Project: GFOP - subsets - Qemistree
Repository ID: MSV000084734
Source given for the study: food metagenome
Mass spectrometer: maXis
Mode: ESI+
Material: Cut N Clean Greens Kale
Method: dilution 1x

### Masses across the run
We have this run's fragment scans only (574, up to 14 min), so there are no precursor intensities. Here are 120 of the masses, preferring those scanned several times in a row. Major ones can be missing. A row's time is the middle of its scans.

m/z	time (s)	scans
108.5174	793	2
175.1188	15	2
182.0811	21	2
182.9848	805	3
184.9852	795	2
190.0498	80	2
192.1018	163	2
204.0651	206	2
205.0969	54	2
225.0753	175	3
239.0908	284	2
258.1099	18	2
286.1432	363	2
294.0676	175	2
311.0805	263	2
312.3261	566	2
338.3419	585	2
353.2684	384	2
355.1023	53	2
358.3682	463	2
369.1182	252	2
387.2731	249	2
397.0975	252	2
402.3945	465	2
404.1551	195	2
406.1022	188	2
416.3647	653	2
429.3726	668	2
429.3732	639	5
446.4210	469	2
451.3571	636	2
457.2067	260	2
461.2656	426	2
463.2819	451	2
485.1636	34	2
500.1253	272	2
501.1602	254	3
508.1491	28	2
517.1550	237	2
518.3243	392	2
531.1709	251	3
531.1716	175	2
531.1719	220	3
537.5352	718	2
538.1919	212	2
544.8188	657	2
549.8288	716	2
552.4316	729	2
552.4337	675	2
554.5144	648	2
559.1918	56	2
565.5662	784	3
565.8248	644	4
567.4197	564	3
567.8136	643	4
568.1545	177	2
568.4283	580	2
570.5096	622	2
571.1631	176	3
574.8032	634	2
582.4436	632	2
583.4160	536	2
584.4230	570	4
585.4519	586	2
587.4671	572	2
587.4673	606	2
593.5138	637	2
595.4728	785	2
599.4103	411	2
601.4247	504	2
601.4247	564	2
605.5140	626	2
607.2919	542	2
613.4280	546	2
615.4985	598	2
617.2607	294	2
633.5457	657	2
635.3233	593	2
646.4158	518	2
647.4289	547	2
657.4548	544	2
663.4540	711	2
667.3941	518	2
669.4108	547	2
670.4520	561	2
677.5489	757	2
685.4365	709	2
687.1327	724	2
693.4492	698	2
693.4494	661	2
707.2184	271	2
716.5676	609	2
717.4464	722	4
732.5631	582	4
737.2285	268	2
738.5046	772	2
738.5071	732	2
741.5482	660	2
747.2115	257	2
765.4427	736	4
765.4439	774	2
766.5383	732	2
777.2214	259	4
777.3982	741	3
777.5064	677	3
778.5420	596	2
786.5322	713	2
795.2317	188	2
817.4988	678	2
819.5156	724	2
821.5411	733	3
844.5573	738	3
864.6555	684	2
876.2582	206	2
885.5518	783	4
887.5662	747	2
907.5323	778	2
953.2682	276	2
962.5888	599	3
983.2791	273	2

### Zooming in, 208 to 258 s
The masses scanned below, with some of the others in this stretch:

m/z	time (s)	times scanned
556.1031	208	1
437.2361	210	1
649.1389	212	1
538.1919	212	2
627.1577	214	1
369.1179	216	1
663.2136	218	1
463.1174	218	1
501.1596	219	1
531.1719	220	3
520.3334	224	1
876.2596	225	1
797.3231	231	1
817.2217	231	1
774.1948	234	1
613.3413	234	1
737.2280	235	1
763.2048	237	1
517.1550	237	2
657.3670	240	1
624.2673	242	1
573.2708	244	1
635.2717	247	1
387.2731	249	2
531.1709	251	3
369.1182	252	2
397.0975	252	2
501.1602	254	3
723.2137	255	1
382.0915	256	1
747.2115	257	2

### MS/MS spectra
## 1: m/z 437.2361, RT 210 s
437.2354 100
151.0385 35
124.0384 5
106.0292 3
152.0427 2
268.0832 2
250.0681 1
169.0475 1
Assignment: Tentatively Nonaethylene glycol, OCCOCCOCCOCCOCCOCCOCCOCCOCCO (C18H38O10, [M+Na]+). Another ion of the same compound would help confirm this.

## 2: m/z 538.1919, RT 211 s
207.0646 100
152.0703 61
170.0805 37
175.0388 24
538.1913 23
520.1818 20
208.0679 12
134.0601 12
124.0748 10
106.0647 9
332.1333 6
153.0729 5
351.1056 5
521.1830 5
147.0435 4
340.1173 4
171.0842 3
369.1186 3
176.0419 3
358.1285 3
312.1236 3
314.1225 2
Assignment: Likely formula C25H31NO12 ([M+H]+, ion C25H32NO12+).
Chance of each structure for C25H31NO12 [M+H]+:
  COc1cc(C=CC(=O)OCC2OC(OCc3cnc(C)c(O)c3CO)C(O)C(O)C2O)cc(OC)c1O (in silico), p=19%
  none of these, p=81%

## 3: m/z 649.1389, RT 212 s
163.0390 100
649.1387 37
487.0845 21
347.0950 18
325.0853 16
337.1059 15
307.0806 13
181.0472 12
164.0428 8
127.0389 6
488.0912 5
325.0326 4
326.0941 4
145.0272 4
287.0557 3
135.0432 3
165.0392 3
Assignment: Tentatively q-Gal-glu, O=c1c(OC2OC(CO)C(O)C(O)C2O)c(-c2ccc(O)c(O)c2)oc2cc(OC3OC(CO)C(O)C(O)C3O)cc(O)c12 or a related isomer (C27H30O17, [M+Na]+). Class: Flavonoids. A better scan would help confirm this.

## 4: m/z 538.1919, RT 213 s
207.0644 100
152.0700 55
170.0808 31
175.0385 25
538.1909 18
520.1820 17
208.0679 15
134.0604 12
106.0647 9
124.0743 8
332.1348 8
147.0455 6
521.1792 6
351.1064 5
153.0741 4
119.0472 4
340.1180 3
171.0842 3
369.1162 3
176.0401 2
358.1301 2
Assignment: Likely formula C25H31NO12 ([M+H]+, ion C25H32NO12+).
Chance of each structure for C25H31NO12 [M+H]+:
  COc1cc(C=CC(=O)OCC2OC(OCc3cnc(C)c(O)c3CO)C(O)C(O)C2O)cc(OC)c1O (in silico), p=19%
  none of these, p=81%

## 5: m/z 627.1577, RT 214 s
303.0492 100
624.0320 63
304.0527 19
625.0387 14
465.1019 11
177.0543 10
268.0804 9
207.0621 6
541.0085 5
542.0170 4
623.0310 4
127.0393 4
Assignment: Appears at about the same time as scan 3, and the two masses fit one molecule, C27H30O17, as [M+Na]+ there and [M+H]+ here. That would make the ion C27H31O17+.
Chance of each structure:
  Delphinidin 3,5-diglucoside, OCC1OC(Oc2cc3c(OC4OC(CO)C(O)C(O)C4O)cc(O)cc3[o+]c2-c2cc(O)c(O)c(O)c2)C(O)C(O)C1O as [M]+, p=18%
  q-Gal-glu, O=c1c(OC2OC(CO)C(O)C(O)C2O)c(-c2ccc(O)c(O)c2)oc2cc(OC3OC(CO)C(O)C(O)C3O)cc(O)c12 as [M+H]+, p=8%
  none of these, p=74%

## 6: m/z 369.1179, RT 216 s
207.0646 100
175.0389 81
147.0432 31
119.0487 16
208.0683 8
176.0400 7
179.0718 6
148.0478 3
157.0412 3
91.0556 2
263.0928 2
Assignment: Assigned ions: 207.0646 C11H11O4+, 175.0389 C10H7O3+, 147.0432 C9H7O2+, 119.0487 C8H7O+. The ion is C17H21O9+. Class: Cinnamic acids and derivatives.

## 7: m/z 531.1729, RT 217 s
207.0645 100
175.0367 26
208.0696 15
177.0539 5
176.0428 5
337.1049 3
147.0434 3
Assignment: The ion is C23H31O14+. Class: Cinnamic acids and derivatives.

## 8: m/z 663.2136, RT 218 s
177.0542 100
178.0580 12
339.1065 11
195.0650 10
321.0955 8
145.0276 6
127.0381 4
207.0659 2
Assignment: Tentatively COc1cc(C=CC(=O)OCC2OC(OC3(CO)OC(CO)C(O)C3O)C(O)C(O)C2OC2OC(CO)C(O)C(O)C2O)ccc1O or a related isomer (C28H40O19, [M+H-H2O]+).

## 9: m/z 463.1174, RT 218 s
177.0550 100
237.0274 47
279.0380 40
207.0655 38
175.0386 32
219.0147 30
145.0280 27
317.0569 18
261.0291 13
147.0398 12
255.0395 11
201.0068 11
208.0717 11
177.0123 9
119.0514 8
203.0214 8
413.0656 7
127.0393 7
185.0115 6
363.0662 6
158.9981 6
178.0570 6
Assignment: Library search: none. Formula candidates: C21H23N2O8S+, score 0.17. By mass alone: 127.0393 C6H7O3+.

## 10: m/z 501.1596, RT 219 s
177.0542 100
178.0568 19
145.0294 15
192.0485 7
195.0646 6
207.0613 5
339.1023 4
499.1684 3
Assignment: Tentative composition C20H30NaO13+. A better scan would help confirm this.

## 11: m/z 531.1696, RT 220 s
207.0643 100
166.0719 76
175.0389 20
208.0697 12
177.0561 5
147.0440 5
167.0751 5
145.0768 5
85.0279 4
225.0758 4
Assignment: Fragments: 207.0643 C11H11O4+, 175.0389 C10H7O3+, 147.0440 C9H7O2+. The ion is C23H31O14+.
Chance of each structure for C23H30O14 [M+H]+:
  COc1cc(C=CC(=O)OCC2OC(OC(C)(CC(=O)O)CC(=O)O)C(O)C(O)C2O)cc(OC)c1O (in silico), p=13%
  none of these, p=87%

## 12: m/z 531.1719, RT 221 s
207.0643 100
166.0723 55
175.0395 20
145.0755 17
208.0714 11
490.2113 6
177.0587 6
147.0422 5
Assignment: The ion is C23H31O14+.
Chance of each structure for C23H30O14 [M+H]+:
  COc1cc(C=CC(=O)OCC2OC(OC(C)(CC(=O)O)CC(=O)O)C(O)C(O)C2O)cc(OC)c1O (in silico), p=13%
  none of these, p=87%

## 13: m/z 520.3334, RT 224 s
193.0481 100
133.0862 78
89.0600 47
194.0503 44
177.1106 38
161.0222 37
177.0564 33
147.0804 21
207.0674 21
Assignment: Assigned ions: 161.0222 C9H5O3+, 133.0862 C6H13O3+, 89.0600 C4H9O2+. Tentative composition C22H50NO12+. Class: Organooxygen compounds.

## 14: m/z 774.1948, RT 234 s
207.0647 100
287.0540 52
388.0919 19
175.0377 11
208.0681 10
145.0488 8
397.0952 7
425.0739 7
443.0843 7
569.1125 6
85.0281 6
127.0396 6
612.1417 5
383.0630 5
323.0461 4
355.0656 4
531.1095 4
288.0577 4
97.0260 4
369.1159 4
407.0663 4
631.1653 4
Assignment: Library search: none. No confident formula. By mass alone: 127.0396 C6H7O3+, 85.0281 C4H5O2+.

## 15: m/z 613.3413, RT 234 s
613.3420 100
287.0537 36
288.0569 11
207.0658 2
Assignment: Tentative composition C26H54NaO14+. Another ion of the same compound would help confirm this.

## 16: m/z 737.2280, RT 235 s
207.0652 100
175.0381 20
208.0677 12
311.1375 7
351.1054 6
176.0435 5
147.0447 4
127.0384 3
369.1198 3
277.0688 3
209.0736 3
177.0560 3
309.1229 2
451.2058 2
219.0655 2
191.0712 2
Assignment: Likely formula C34H42O19 ([M+H-H2O]+, ion C34H41O18+). Class: Cinnamic acids and derivatives.
Chance of each structure for C34H42O19 [M+H-H2O]+:
  1,2-Disinapoylgentiobiose, COc1cc(C=CC(=O)OC2OC(COC3OC(CO)C(O)C(O)C3O)C(O)C(O)C2OC(=O)C=Cc2cc(OC)c(O)c(OC)c2)cc(OC)c1O, p=6%
  3',6-Disinapoylsucrose, COc1cc(C=CC(=O)OCC2OC(OC3(CO)OC(CO)C(O)C3OC(=O)C=Cc3cc(OC)c(O)c(OC)c3)C(O)C(O)C2O)cc(OC)c1O, p=6%
  COc1cc(C=CC(=O)OCC2OC(CO)(OC3OC(CO)C(O)C(OC(=O)C=Cc4cc(OC)c(O)c(OC)c4)C3O)C(O)C2O)cc(OC)c1O, p=3%
  none of these, p=85%

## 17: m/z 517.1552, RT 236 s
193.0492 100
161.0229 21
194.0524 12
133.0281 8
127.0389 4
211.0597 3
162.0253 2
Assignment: Level 3: related to the [M+H-H2O]+ ion of Sibiricose A6, COc1cc(C=CC(=O)OC2C(O)C(CO)OC2(CO)OC2OC(CO)C(O)C(O)C2O)cc(OC)c1O, with -CH2 (-14.0157 Da). (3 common, 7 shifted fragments) Ion formula C22H29O14+.

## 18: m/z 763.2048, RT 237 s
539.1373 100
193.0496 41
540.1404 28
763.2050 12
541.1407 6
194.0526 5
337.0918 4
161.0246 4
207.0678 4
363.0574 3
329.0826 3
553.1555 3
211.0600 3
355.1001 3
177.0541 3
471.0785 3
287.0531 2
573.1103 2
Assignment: Likely formula C33H40O19 ([M+Na]+, ion C33H40NaO19+). Class: Cinnamic acids and derivatives.

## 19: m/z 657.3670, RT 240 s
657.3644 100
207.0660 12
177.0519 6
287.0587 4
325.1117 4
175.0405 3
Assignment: Tentatively HO-PEG14-OH, OCCOCCOCCOCCOCCOCCOCCOCCOCCOCCOCCOCCOCCOCCO (C28H58O15, [M+Na]+). Class: Organooxygen compounds. Another ion of the same compound would help confirm this.

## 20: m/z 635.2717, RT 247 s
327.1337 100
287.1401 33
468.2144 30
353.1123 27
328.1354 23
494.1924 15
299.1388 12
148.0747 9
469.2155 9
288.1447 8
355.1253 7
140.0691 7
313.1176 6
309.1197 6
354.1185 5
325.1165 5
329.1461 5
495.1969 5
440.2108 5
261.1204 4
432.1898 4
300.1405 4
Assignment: Fragments: 327.1337 C18H19N2O4+, 287.1401 C16H19N2O3+. Likely formula C33H38N4O9 ([M+H]+, ion C33H39N4O9+). Class: Tetrapyrroles and derivatives.

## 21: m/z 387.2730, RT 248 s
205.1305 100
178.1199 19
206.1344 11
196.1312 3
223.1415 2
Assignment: The ion is C20H36N4NaO2+.

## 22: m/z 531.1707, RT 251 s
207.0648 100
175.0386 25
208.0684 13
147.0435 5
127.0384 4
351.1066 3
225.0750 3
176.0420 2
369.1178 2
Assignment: Assigned product ions: 207.0648 C11H11O4+, 175.0386 C10H7O3+, 147.0435 C9H7O2+. The ion is C23H31O14+.

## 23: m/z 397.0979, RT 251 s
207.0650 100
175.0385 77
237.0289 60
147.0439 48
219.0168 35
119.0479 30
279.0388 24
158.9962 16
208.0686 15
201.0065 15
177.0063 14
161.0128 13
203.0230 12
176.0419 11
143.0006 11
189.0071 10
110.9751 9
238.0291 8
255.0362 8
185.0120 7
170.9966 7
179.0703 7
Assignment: Reads as metal adduct ion.

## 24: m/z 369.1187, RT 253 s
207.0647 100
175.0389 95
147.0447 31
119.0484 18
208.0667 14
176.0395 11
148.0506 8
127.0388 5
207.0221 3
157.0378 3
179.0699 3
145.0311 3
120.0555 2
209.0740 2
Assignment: Peaks explained: 207.0647 C11H11O4+, 175.0389 C10H7O3+, 147.0447 C9H7O2+. The ion is C17H21O9+.

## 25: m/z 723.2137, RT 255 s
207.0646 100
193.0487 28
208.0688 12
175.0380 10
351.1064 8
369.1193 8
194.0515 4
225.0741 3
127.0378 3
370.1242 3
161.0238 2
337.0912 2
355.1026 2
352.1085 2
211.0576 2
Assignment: Tentative composition C33H39O18+. Class: Cinnamic acids and derivatives.

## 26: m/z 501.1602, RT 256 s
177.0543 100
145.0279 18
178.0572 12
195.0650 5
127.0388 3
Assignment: Likely formula C22H30O14 ([M+H-H2O]+, ion C22H29O13+).
Chance of each structure for C22H30O14 [M+H-H2O]+:
  Sibiricose A5, COc1cc(C=CC(=O)OC2C(O)C(CO)OC2(CO)OC2OC(CO)C(O)C(O)C2O)ccc1O, p=8%
  Arillatose B, COc1cc(C=CC(=O)OCC2OC(OC3(CO)OC(CO)C(O)C3O)C(O)C(O)C2O)ccc1O, p=6%
  none of these, p=86%

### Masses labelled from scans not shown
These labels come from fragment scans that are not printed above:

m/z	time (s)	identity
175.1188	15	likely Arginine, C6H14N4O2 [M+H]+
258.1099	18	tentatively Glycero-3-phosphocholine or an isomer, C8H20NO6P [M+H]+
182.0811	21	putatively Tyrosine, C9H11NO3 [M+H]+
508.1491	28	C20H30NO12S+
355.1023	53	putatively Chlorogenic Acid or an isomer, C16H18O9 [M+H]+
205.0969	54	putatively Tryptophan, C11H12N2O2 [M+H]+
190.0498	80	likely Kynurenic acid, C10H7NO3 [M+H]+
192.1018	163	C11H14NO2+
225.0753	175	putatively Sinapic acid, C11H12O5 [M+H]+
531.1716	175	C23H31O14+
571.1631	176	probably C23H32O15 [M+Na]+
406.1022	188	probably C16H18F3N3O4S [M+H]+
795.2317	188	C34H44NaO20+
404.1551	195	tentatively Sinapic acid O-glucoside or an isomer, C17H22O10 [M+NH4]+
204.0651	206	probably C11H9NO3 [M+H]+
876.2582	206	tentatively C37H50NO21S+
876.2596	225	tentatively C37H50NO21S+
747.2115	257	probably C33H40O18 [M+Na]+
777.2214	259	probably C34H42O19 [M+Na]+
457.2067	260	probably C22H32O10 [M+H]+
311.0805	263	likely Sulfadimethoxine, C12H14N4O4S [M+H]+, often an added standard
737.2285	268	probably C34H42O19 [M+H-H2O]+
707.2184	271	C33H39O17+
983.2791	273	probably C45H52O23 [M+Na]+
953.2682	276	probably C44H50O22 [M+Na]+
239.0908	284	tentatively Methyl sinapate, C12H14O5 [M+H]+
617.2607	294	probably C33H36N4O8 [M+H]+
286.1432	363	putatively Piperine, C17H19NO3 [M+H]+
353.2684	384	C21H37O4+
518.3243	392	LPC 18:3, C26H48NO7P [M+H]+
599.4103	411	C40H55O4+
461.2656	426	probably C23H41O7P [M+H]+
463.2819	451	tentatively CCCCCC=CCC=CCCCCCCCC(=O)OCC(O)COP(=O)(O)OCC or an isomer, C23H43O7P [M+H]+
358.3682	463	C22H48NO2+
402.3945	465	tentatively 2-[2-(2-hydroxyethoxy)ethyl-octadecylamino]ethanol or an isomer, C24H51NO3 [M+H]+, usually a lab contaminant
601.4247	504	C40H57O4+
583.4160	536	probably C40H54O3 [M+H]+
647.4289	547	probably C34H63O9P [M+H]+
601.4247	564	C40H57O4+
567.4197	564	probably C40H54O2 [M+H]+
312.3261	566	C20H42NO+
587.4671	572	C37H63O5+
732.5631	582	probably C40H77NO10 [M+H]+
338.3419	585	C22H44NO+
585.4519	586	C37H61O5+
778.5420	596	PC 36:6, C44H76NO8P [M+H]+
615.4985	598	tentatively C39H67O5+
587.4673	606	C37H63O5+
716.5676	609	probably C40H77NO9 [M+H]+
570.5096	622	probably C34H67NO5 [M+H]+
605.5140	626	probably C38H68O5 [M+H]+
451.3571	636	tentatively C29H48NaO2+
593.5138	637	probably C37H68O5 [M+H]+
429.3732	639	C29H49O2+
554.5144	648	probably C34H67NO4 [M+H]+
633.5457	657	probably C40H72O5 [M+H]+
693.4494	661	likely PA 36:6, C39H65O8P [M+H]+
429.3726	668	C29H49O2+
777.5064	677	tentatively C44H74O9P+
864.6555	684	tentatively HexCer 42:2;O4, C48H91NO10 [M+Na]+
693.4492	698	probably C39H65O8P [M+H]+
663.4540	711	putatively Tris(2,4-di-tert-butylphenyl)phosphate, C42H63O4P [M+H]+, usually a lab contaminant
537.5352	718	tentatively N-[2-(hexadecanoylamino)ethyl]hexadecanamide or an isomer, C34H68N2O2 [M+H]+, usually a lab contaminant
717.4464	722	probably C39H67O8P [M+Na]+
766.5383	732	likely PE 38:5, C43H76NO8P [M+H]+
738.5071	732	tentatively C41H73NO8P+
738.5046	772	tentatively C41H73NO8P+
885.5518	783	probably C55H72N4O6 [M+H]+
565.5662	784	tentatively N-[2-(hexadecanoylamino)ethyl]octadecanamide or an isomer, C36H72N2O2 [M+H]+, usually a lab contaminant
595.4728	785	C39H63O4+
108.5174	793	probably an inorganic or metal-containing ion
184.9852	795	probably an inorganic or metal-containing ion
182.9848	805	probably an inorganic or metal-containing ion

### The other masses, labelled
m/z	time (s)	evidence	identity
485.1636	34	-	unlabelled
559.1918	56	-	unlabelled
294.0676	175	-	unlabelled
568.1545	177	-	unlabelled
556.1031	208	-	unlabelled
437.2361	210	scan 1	tentatively Nonaethylene glycol, C18H38O10 [M+Na]+, usually a lab contaminant
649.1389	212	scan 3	tentatively q-Gal-glu or an isomer, C27H30O17 [M+Na]+
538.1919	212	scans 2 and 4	probably C25H31NO12 [M+H]+
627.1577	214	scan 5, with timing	probably [M+H]+ of the molecule that gives 649.1389 (tentatively q-Gal-glu or an isomer)
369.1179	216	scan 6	C17H21O9+
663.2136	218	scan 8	tentatively COc1cc(C=CC(=O)OCC2OC(OC3(CO)OC(CO)C(O)C3O)C(O)C(O)C2OC2OC(CO)C(O)C(O)C2O)ccc1O or an isomer, C28H40O19 [M+H-H2O]+
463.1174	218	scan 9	unlabelled
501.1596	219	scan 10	tentatively C20H30NaO13+
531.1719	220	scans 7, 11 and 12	C23H31O14+
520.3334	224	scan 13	tentatively C22H50NO12+
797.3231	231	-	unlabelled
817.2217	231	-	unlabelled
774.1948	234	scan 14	unlabelled
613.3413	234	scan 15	tentatively C26H54NaO14+
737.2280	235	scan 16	probably C34H42O19 [M+H-H2O]+
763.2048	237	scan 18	probably C33H40O19 [M+Na]+
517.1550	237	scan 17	C22H29O14+
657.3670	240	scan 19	tentatively HO-PEG14-OH, C28H58O15 [M+Na]+, usually a lab contaminant
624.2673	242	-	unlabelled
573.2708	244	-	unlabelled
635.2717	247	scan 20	probably C33H38N4O9 [M+H]+
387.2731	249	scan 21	C20H36N4NaO2+
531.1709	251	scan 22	C23H31O14+
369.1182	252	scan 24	C17H21O9+
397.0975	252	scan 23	probably a metal adduct ion
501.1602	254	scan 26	probably C22H30O14 [M+H-H2O]+
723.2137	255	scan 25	tentatively C33H39O18+
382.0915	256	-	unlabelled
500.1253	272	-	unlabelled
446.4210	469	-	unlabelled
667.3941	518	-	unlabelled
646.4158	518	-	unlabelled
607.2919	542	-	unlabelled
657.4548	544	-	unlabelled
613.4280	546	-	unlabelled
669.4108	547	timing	probably [M+Na]+ of the molecule that gives 647.4289 (C34H63O9P)
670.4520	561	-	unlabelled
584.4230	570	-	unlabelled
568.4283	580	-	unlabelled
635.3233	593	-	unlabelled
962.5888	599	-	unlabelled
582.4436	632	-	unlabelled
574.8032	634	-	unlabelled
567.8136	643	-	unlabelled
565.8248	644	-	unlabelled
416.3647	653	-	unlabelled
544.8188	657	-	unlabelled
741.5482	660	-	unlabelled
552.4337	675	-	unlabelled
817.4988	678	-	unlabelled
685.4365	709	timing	probably [M+Na]+ of the molecule that gives 663.4540 (putatively Tris(2,4-di-tert-butylphenyl)phosphate), usually a lab contaminant
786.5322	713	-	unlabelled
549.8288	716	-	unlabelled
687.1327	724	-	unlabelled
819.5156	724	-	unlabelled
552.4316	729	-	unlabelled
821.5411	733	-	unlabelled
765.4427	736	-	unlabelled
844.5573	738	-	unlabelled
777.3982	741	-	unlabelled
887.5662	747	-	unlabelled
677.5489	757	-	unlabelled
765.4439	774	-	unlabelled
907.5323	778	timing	probably [M+Na]+ of the molecule that gives 885.5518 (C55H72N4O6)

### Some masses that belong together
- At 212 s, 2 masses probably come from one molecule, tentatively q-Gal-glu or an isomer (C27H30O17): 649.1389 [M+Na]+ and 627.1577 [M+H]+.
- At 547 s, 2 masses probably come from one molecule, C34H63O9P: 647.4289 [M+H]+ and 669.4108 [M+Na]+.
- At 711 s, 2 masses probably come from one molecule, putatively Tris(2,4-di-tert-butylphenyl)phosphate (C42H63O4P), usually a lab contaminant: 663.4540 [M+H]+ and 685.4365 [M+Na]+.
- At 783 s, 2 masses probably come from one molecule, C55H72N4O6: 885.5518 [M+H]+ and 907.5323 [M+Na]+.